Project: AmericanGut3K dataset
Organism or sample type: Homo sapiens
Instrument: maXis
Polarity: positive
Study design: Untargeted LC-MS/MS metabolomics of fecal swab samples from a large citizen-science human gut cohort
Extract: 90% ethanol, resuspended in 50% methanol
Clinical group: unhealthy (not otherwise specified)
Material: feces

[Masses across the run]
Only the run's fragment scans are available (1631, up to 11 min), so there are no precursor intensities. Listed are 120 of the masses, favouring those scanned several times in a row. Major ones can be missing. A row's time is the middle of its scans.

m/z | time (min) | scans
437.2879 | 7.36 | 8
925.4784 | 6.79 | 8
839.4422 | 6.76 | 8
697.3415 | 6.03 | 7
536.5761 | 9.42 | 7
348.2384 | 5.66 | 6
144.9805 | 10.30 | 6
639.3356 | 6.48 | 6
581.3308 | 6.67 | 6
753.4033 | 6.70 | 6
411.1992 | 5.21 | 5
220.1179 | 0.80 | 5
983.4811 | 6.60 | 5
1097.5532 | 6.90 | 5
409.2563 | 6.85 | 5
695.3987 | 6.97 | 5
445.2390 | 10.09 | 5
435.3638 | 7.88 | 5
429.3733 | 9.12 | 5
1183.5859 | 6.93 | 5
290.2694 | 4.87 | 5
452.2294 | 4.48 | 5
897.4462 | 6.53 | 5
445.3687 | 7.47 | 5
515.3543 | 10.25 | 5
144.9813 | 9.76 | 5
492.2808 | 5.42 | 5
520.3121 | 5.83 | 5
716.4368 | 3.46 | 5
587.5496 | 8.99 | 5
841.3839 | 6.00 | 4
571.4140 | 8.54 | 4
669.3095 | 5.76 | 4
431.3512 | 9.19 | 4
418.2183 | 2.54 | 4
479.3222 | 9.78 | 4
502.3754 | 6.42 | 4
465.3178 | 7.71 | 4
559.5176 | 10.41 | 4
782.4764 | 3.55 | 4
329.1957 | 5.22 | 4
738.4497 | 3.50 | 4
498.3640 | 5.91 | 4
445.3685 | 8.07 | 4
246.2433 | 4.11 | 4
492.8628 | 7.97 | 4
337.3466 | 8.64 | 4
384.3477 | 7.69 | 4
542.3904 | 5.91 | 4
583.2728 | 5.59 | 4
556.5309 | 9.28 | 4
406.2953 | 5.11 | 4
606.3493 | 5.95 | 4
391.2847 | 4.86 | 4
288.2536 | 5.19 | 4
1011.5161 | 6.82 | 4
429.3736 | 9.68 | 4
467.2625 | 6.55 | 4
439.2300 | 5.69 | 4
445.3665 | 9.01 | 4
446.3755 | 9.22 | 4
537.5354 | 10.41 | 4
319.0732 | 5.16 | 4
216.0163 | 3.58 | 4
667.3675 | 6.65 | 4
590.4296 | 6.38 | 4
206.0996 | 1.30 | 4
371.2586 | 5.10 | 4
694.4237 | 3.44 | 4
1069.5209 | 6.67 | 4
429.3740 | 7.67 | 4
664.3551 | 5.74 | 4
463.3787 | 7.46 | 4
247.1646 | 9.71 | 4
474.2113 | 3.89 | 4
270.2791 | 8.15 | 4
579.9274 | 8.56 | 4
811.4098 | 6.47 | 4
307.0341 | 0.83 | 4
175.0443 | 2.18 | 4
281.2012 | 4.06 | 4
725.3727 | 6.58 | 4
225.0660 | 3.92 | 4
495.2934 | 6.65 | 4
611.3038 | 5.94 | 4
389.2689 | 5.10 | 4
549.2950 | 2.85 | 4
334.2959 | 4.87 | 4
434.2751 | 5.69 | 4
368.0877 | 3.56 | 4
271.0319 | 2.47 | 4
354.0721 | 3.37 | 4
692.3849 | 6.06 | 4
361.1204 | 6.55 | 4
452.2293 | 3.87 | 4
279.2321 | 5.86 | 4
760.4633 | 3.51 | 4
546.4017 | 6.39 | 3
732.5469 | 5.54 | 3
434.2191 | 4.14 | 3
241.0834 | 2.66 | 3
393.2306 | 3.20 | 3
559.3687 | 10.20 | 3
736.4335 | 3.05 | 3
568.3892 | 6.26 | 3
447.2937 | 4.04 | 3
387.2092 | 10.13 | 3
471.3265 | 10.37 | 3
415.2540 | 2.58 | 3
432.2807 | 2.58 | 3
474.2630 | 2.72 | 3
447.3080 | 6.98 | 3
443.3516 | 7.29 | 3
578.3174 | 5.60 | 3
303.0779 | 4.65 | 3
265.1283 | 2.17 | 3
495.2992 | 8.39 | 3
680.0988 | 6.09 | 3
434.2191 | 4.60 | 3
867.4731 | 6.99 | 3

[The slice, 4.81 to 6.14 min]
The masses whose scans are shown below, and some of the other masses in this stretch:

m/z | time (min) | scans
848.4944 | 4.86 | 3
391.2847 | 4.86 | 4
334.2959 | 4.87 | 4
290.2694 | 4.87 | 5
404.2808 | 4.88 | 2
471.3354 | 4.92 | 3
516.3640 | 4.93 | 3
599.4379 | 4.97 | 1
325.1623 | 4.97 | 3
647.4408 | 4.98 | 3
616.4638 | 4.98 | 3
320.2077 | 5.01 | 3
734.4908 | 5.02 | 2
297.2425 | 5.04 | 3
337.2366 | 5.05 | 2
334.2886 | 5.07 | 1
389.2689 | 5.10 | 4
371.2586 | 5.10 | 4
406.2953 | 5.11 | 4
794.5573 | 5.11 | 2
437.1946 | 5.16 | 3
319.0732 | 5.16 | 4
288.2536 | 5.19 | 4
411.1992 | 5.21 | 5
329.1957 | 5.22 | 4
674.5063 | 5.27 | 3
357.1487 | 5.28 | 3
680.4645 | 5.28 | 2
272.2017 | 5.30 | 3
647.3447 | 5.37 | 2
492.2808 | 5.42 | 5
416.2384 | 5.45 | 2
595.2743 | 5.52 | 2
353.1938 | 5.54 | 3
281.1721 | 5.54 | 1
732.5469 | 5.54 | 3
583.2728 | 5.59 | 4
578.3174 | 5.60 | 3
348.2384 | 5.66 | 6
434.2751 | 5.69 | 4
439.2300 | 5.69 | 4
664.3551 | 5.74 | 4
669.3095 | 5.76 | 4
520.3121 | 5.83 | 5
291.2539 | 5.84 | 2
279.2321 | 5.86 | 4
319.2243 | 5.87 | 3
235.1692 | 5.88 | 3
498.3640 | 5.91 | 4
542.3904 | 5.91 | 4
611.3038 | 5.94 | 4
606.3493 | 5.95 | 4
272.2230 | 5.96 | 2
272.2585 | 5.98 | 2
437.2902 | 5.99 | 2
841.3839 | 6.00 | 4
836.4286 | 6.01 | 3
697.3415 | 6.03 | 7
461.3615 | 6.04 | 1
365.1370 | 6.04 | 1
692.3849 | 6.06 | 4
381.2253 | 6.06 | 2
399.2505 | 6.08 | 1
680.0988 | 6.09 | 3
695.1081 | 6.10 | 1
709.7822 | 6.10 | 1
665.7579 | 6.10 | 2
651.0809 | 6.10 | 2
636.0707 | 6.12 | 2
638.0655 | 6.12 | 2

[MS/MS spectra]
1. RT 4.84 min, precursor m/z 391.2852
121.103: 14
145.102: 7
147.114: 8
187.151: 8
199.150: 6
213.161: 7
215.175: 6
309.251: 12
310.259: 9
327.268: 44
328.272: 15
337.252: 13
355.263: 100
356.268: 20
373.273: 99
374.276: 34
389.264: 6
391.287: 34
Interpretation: Composition C24H39O4+; not identified further. This scan alone may not settle the call. (p = 0.98).
Assigned peaks: 391.287 C24H39O4+ (precursor); 373.273 C24H37O3+; 355.263 C24H35O2+; 337.252 C24H33O+; 327.268 C23H35O+; 145.102 C11H13+

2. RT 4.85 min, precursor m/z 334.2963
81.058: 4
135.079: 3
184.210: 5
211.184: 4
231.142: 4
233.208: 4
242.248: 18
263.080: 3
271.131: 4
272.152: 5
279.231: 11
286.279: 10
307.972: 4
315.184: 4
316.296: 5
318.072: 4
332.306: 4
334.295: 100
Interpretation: Tentative composition C18H40NO4+. This scan alone may not settle the call.

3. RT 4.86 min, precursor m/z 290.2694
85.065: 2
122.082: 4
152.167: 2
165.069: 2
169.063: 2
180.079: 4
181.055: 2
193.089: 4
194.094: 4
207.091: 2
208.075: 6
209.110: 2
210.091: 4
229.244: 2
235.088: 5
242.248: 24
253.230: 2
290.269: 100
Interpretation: Tentative composition C16H36NO3+.

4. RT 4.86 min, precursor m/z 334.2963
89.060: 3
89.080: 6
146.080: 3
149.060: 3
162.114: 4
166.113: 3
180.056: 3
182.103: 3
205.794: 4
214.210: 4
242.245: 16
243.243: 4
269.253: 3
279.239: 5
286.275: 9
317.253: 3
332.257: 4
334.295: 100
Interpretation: Tentative composition C18H40NO4+. This scan alone may not settle the call.

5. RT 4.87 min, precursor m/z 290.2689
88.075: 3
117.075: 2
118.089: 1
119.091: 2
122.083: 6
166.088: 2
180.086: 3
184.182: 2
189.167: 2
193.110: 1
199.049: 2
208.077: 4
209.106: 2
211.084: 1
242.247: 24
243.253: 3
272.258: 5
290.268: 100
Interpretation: Tentative composition C16H36NO3+. (p = 0.63).
Assigned peaks: 290.268 C16H36NO3+ (precursor); 272.258 C16H34NO2+; 242.247 C15H32NO+; 88.075 C4H10NO+

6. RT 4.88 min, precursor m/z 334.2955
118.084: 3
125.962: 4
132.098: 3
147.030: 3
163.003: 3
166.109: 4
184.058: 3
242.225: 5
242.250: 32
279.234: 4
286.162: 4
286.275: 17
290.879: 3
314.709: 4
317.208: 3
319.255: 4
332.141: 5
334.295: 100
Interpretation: Tentative composition C18H40NO4+. This scan alone may not settle the call.

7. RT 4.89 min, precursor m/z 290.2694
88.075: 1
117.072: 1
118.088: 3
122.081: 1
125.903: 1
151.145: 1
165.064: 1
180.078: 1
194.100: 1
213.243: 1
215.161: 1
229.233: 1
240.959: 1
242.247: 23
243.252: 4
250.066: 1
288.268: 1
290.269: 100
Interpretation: Composition C16H36NO3+; not identified further. This scan alone may not settle the call. (p = 0.95).
Assigned peaks: 290.269 C16H36NO3+ (precursor); 242.247 C15H32NO+; 122.081 C4H12NO3+; 88.075 C4H10NO+

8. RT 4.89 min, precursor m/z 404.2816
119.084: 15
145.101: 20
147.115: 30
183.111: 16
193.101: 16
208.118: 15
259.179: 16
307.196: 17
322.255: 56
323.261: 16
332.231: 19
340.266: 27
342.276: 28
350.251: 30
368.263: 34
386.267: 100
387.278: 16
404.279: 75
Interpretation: Tentative composition C24H38NO4+. This scan alone may not settle the call.

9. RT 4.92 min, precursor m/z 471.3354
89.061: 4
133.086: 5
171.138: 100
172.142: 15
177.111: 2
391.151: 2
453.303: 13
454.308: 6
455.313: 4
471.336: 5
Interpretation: Tentative formulas, best first: C24H47N4O3S+ 0.12. Low-mass fragments fit 171.138 C10H19O2+, 133.086 C6H13O3+.

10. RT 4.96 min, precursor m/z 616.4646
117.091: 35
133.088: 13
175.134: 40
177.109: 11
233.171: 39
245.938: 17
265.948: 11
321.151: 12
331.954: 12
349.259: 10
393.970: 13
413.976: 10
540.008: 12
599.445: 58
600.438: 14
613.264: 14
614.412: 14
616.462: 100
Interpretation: Composition C30H66NO11+; not identified further. This scan alone may not settle the call.

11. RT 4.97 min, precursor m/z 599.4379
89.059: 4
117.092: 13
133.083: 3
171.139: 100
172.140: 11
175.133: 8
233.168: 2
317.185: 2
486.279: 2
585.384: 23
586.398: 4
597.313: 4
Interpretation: [M+H]+ of C30H62O11; a weak lead is PPG (10), CC(O)COC(C)COC(C)COC(C)COC(C)COC(C)COC(C)COC(C)COC(C)COC(C)CO or something close to it. This scan alone may not settle the call. (p = 0.69).
Assigned peaks: 175.133 C9H19O3+; 171.139 C10H19O2+; 89.059 C4H9O2+
Chance of each structure for C30H62O11 [M+H]+: 0.46 PPG (10), CC(O)COC(C)COC(C)COC(C)COC(C)COC(C)COC(C)COC(C)COC(C)COC(C)CO; 0.16 CC(O)COC(C)COC(C)COC(C)COC(C)COCC(C)OCC(C)OCC(C)OCC(C)OCC(C)O; 0.38 something else

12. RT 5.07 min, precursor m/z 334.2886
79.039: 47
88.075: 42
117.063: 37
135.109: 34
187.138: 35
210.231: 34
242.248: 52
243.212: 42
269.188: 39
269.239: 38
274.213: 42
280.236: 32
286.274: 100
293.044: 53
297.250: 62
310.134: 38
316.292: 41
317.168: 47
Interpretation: Low-mass fragments fit 88.075 C4H10NO+, 79.039 C2H7O3+.

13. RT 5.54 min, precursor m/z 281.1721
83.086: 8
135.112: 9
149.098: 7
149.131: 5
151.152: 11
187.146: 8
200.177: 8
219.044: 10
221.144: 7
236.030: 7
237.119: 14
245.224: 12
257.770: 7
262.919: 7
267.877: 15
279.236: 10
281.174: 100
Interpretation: Tentative composition C14H26NaO4+. This scan alone may not settle the call.

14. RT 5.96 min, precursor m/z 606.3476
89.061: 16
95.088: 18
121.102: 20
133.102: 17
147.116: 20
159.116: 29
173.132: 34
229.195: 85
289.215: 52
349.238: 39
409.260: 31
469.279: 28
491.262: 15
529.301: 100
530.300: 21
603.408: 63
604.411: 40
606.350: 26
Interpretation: Tentative composition C29H52NO12+. This scan alone may not settle the call. (p = 0.79).
Assigned peaks: 606.350 C29H52NO12+ (precursor); 529.301 C27H45O10+; 491.262 C27H39O8+; 469.279 C25H41O8+; 349.238 C21H33O4+; 289.215 C19H29O2+; 229.195 C17H25+; 173.132 C13H17+; 159.116 C12H15+; 147.116 C11H15+; 121.102 C9H13+; 89.061 C4H9O2+

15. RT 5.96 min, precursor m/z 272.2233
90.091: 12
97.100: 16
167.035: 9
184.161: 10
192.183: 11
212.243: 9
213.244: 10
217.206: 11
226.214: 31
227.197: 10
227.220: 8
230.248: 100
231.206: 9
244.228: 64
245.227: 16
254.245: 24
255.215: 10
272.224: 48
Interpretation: Composition C15H30NO3+; not identified further. This scan alone may not settle the call.

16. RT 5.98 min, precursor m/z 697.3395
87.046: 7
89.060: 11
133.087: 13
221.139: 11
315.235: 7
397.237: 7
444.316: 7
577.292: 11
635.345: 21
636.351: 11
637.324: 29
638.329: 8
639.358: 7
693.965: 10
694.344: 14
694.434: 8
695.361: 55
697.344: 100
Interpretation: Tentative composition C33H54NaO14+. This scan alone may not settle the call.

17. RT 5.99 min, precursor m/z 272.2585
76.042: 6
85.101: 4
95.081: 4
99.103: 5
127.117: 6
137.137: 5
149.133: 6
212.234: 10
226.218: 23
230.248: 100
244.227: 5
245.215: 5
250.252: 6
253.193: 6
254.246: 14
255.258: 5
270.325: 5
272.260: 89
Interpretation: Likely formula C16H33NO2 ([M+H]+, ion C16H34NO2+). (p = 0.79).
Assigned peaks: 272.260 C16H34NO2+ (precursor); 254.246 C16H32NO+; 244.227 C14H30NO2+; 230.248 C14H32NO+; 149.133 C11H17+; 85.101 C6H13+
Chance of each structure for C16H33NO2 [M+H]+: 0.09 N-dodecyl-N-(2-hydroxyethyl)acetamide, CCCCCCCCCCCCN(CCO)C(C)=O; 0.91 something else

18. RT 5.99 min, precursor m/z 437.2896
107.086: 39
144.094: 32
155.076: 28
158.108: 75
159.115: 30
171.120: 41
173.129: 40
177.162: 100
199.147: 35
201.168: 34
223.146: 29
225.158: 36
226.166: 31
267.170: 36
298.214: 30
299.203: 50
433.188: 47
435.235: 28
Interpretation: Composition C25H41O6+; not identified further. Some main peaks are unassigned, so the spectrum may be mixed.

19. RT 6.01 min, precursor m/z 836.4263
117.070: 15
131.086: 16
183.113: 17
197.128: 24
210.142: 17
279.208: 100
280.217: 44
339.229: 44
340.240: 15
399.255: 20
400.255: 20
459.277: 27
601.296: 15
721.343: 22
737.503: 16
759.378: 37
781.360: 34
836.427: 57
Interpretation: Tentative composition C39H66NO18+. This ion alone may not settle the call.

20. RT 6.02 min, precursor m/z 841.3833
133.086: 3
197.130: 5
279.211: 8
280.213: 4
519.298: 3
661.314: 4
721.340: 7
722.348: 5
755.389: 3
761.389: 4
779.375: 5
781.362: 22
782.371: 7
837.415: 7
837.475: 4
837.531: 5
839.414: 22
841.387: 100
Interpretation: Tentative composition C41H54N8NaO10+. This scan alone may not settle the call. (p = 0.78).
Assigned peaks: 841.387 C41H54N8NaO10+ (precursor); 781.362 C39H50N8NaO8+; 761.389 C40H53N6O9+; 755.389 C40H51N8O7+; 279.211 C21H27+

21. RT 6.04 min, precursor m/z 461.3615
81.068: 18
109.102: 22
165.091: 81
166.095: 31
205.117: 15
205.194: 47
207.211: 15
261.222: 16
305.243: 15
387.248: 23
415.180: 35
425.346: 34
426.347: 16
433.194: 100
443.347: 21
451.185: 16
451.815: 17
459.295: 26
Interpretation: Likely formula C29H48O4 ([M+H]+, ion C29H49O4+). Some main peaks are unassigned, so the spectrum may be mixed.

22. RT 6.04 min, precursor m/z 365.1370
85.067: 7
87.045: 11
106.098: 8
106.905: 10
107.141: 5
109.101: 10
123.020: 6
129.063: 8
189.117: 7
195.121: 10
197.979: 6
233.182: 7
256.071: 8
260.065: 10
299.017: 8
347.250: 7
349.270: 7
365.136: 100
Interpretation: Tentative composition C20H22NaO5+. This ion alone may not settle the call.

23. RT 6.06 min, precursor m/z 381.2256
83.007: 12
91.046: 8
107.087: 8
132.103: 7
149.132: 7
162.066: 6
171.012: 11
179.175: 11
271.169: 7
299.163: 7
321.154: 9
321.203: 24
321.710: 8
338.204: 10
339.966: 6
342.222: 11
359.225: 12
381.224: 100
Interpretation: Tentative composition C19H34NaO6+. This scan alone may not settle the call.

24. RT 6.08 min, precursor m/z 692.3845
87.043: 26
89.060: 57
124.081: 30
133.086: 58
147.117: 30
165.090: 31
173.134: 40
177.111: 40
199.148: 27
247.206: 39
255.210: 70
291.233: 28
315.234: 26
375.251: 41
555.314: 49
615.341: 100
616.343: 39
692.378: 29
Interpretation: Tentative composition C33H58NO14+. (p = 0.65).
Assigned peaks: 692.378 C33H58NO14+ (precursor); 555.314 C29H47O10+; 375.251 C23H35O4+; 291.233 C19H31O2+; 255.210 C19H27+; 247.206 C17H27O+; 199.148 C15H19+; 177.111 C8H17O4+; 165.090 C10H13O2+; 147.117 C11H15+; 133.086 C6H13O3+; 89.060 C4H9O2+

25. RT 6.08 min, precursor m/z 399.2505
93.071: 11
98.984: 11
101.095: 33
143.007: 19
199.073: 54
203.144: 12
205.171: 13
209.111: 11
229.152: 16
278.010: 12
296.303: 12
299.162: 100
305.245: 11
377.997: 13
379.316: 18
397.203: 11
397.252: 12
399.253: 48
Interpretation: [M+H]+ of C18H39O7P; a weak lead is Tri(butoxyethyl)phosphate, CCCCOCCOP(=O)(OCCOCCCC)OCCOCCCC or something close to it. (p = 0.69). Likely class: Organic phosphoric acids and derivatives.
Assigned peaks: 399.253 C18H40O7P+ (precursor); 299.162 C12H28O6P+; 203.144 C14H19O+; 199.073 C6H16O5P+; 98.984 H4O4P+; 93.071 C7H9+
Chance of each structure for C18H39O7P [M+H]+: 0.54 Tri(butoxyethyl)phosphate, CCCCOCCOP(=O)(OCCOCCCC)OCCOCCCC; 0.10 tris[1-(2-methylpropoxy)ethyl] phosphate, CC(C)COC(C)OP(=O)(OC(C)OCC(C)C)OC(C)OCC(C)C; 0.36 something else

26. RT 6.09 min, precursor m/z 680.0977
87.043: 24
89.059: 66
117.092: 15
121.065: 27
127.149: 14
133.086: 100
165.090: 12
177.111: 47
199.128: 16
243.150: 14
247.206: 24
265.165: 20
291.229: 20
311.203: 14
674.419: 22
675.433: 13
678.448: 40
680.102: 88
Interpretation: Low-mass fragments fit 133.086 C6H13O3+, 121.065 C8H9O+, 89.059 C4H9O2+, 87.043 C4H7O2+.

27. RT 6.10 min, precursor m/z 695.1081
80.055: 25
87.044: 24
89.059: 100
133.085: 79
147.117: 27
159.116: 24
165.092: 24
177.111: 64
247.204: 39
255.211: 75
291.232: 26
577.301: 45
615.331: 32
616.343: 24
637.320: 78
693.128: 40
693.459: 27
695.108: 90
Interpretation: Low-mass fragments fit 159.116 C12H15+, 147.117 C11H15+, 89.059 C4H9O2+, 87.044 C4H7O2+.

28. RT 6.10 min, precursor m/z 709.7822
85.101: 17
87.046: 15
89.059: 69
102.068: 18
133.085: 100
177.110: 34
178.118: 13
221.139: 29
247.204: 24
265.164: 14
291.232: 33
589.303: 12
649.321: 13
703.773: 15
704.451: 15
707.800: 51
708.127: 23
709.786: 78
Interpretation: Low-mass fragments fit 89.059 C4H9O2+, 85.101 C6H13+.

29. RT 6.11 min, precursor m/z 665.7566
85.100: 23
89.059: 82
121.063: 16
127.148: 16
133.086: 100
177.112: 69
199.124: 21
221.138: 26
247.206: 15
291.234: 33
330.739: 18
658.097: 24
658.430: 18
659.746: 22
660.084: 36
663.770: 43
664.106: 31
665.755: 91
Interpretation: Low-mass fragments fit 133.086 C6H13O3+, 127.148 C9H19+, 89.059 C4H9O2+, 85.100 C6H13+.

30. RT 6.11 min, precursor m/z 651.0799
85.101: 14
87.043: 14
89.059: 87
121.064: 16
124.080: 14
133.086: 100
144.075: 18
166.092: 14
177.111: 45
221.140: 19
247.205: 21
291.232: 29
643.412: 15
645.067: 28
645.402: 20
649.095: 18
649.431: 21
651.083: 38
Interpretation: Low-mass fragments fit 89.059 C4H9O2+, 87.043 C4H7O2+, 85.101 C6H13+.

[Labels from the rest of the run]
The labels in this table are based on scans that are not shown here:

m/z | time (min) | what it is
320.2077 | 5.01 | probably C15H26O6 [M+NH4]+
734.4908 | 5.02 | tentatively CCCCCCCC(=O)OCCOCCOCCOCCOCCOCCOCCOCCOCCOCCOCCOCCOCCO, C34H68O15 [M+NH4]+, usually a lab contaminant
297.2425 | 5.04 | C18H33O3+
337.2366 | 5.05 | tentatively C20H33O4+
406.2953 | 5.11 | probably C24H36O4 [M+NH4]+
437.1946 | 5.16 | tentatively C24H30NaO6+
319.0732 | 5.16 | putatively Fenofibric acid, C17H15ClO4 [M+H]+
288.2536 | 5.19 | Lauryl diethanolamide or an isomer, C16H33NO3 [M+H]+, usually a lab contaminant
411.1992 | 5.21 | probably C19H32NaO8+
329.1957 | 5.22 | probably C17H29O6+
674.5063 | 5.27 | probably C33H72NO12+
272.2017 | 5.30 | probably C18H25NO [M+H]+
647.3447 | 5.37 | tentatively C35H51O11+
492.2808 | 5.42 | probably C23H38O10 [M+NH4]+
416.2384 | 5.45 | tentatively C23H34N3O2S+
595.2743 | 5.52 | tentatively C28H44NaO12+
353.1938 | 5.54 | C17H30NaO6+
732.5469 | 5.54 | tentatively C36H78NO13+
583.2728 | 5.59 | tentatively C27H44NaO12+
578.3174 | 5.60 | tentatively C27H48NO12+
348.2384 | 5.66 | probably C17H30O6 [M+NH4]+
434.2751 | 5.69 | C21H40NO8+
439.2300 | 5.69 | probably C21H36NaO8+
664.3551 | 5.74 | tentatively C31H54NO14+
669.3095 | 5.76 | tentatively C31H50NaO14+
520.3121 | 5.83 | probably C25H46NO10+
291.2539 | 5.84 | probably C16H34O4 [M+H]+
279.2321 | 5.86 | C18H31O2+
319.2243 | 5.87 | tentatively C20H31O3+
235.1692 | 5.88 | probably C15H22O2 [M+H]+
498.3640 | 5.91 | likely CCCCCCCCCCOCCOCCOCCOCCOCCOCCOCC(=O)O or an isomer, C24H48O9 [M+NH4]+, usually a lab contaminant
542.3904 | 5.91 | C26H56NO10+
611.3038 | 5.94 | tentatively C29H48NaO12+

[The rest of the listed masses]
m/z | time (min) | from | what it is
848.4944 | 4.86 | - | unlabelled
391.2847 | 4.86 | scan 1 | probably C24H39O4+
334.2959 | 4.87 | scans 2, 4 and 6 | tentatively C18H40NO4+
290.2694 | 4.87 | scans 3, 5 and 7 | tentatively C16H36NO3+
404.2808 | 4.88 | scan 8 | tentatively C24H38NO4+
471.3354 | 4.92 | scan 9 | unlabelled
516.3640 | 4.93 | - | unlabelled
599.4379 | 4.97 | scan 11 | tentatively PPG (10) or an isomer, C30H62O11 [M+H]+, usually a lab contaminant
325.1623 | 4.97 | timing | probably [M+Na]+ of the molecule that gives 320.2077 (C15H26O6)
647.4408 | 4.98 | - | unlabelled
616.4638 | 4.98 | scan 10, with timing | probably [M+NH4]+ of the molecule that gives 599.4379 (tentatively PPG (10) or an isomer), usually a lab contaminant
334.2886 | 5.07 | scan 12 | unlabelled
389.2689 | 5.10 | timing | probably [M+H]+ of the molecule that gives 406.2953 (C24H36O4)
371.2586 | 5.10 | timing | probably [M+H-H2O]+ of the molecule that gives 406.2953 (C24H36O4)
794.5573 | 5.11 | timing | probably [2M+NH4]+ of the molecule that gives 406.2953 (C24H36O4)
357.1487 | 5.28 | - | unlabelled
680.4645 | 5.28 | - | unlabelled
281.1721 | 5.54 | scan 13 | tentatively C14H26NaO4+
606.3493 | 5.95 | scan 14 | tentatively C29H52NO12+
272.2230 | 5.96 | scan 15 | probably C15H30NO3+
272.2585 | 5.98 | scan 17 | probably C16H33NO2 [M+H]+
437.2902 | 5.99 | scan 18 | probably C25H41O6+ (the spectrum may be mixed)
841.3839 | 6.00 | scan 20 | tentatively C41H54N8NaO10+
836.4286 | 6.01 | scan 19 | tentatively C39H66NO18+
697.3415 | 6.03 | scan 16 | tentatively C33H54NaO14+
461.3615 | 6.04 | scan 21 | probably C29H48O4 [M+H]+ (the spectrum may be mixed)
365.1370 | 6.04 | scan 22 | tentatively C20H22NaO5+
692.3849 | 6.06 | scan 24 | tentatively C33H58NO14+
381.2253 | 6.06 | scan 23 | tentatively C19H34NaO6+
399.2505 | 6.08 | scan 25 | tentatively Tri(butoxyethyl)phosphate or an isomer, C18H39O7P [M+H]+, usually a lab contaminant
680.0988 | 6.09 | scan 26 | unlabelled
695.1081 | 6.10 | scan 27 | unlabelled
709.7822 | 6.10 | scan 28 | unlabelled
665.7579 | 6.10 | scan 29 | unlabelled
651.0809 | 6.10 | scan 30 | unlabelled
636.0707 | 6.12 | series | likely a PEG-type polymer or detergent, in a series with steps of C2H4O
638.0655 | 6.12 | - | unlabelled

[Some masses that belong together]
- At 4.97 min, 2 masses probably come from one molecule, tentatively PPG (10) or an isomer (C30H62O11), usually a lab contaminant: 599.4379 [M+H]+ and 616.4638 [M+NH4]+.
- At 5.01 min, 2 masses probably come from one molecule, C15H26O6: 320.2077 [M+NH4]+ and 325.1623 [M+Na]+.
- At 5.11 min, 4 masses probably come from one molecule, C24H36O4: 406.2953 [M+NH4]+, 389.2689 [M+H]+, 371.2586 [M+H-H2O]+ and 794.5573 [2M+NH4]+.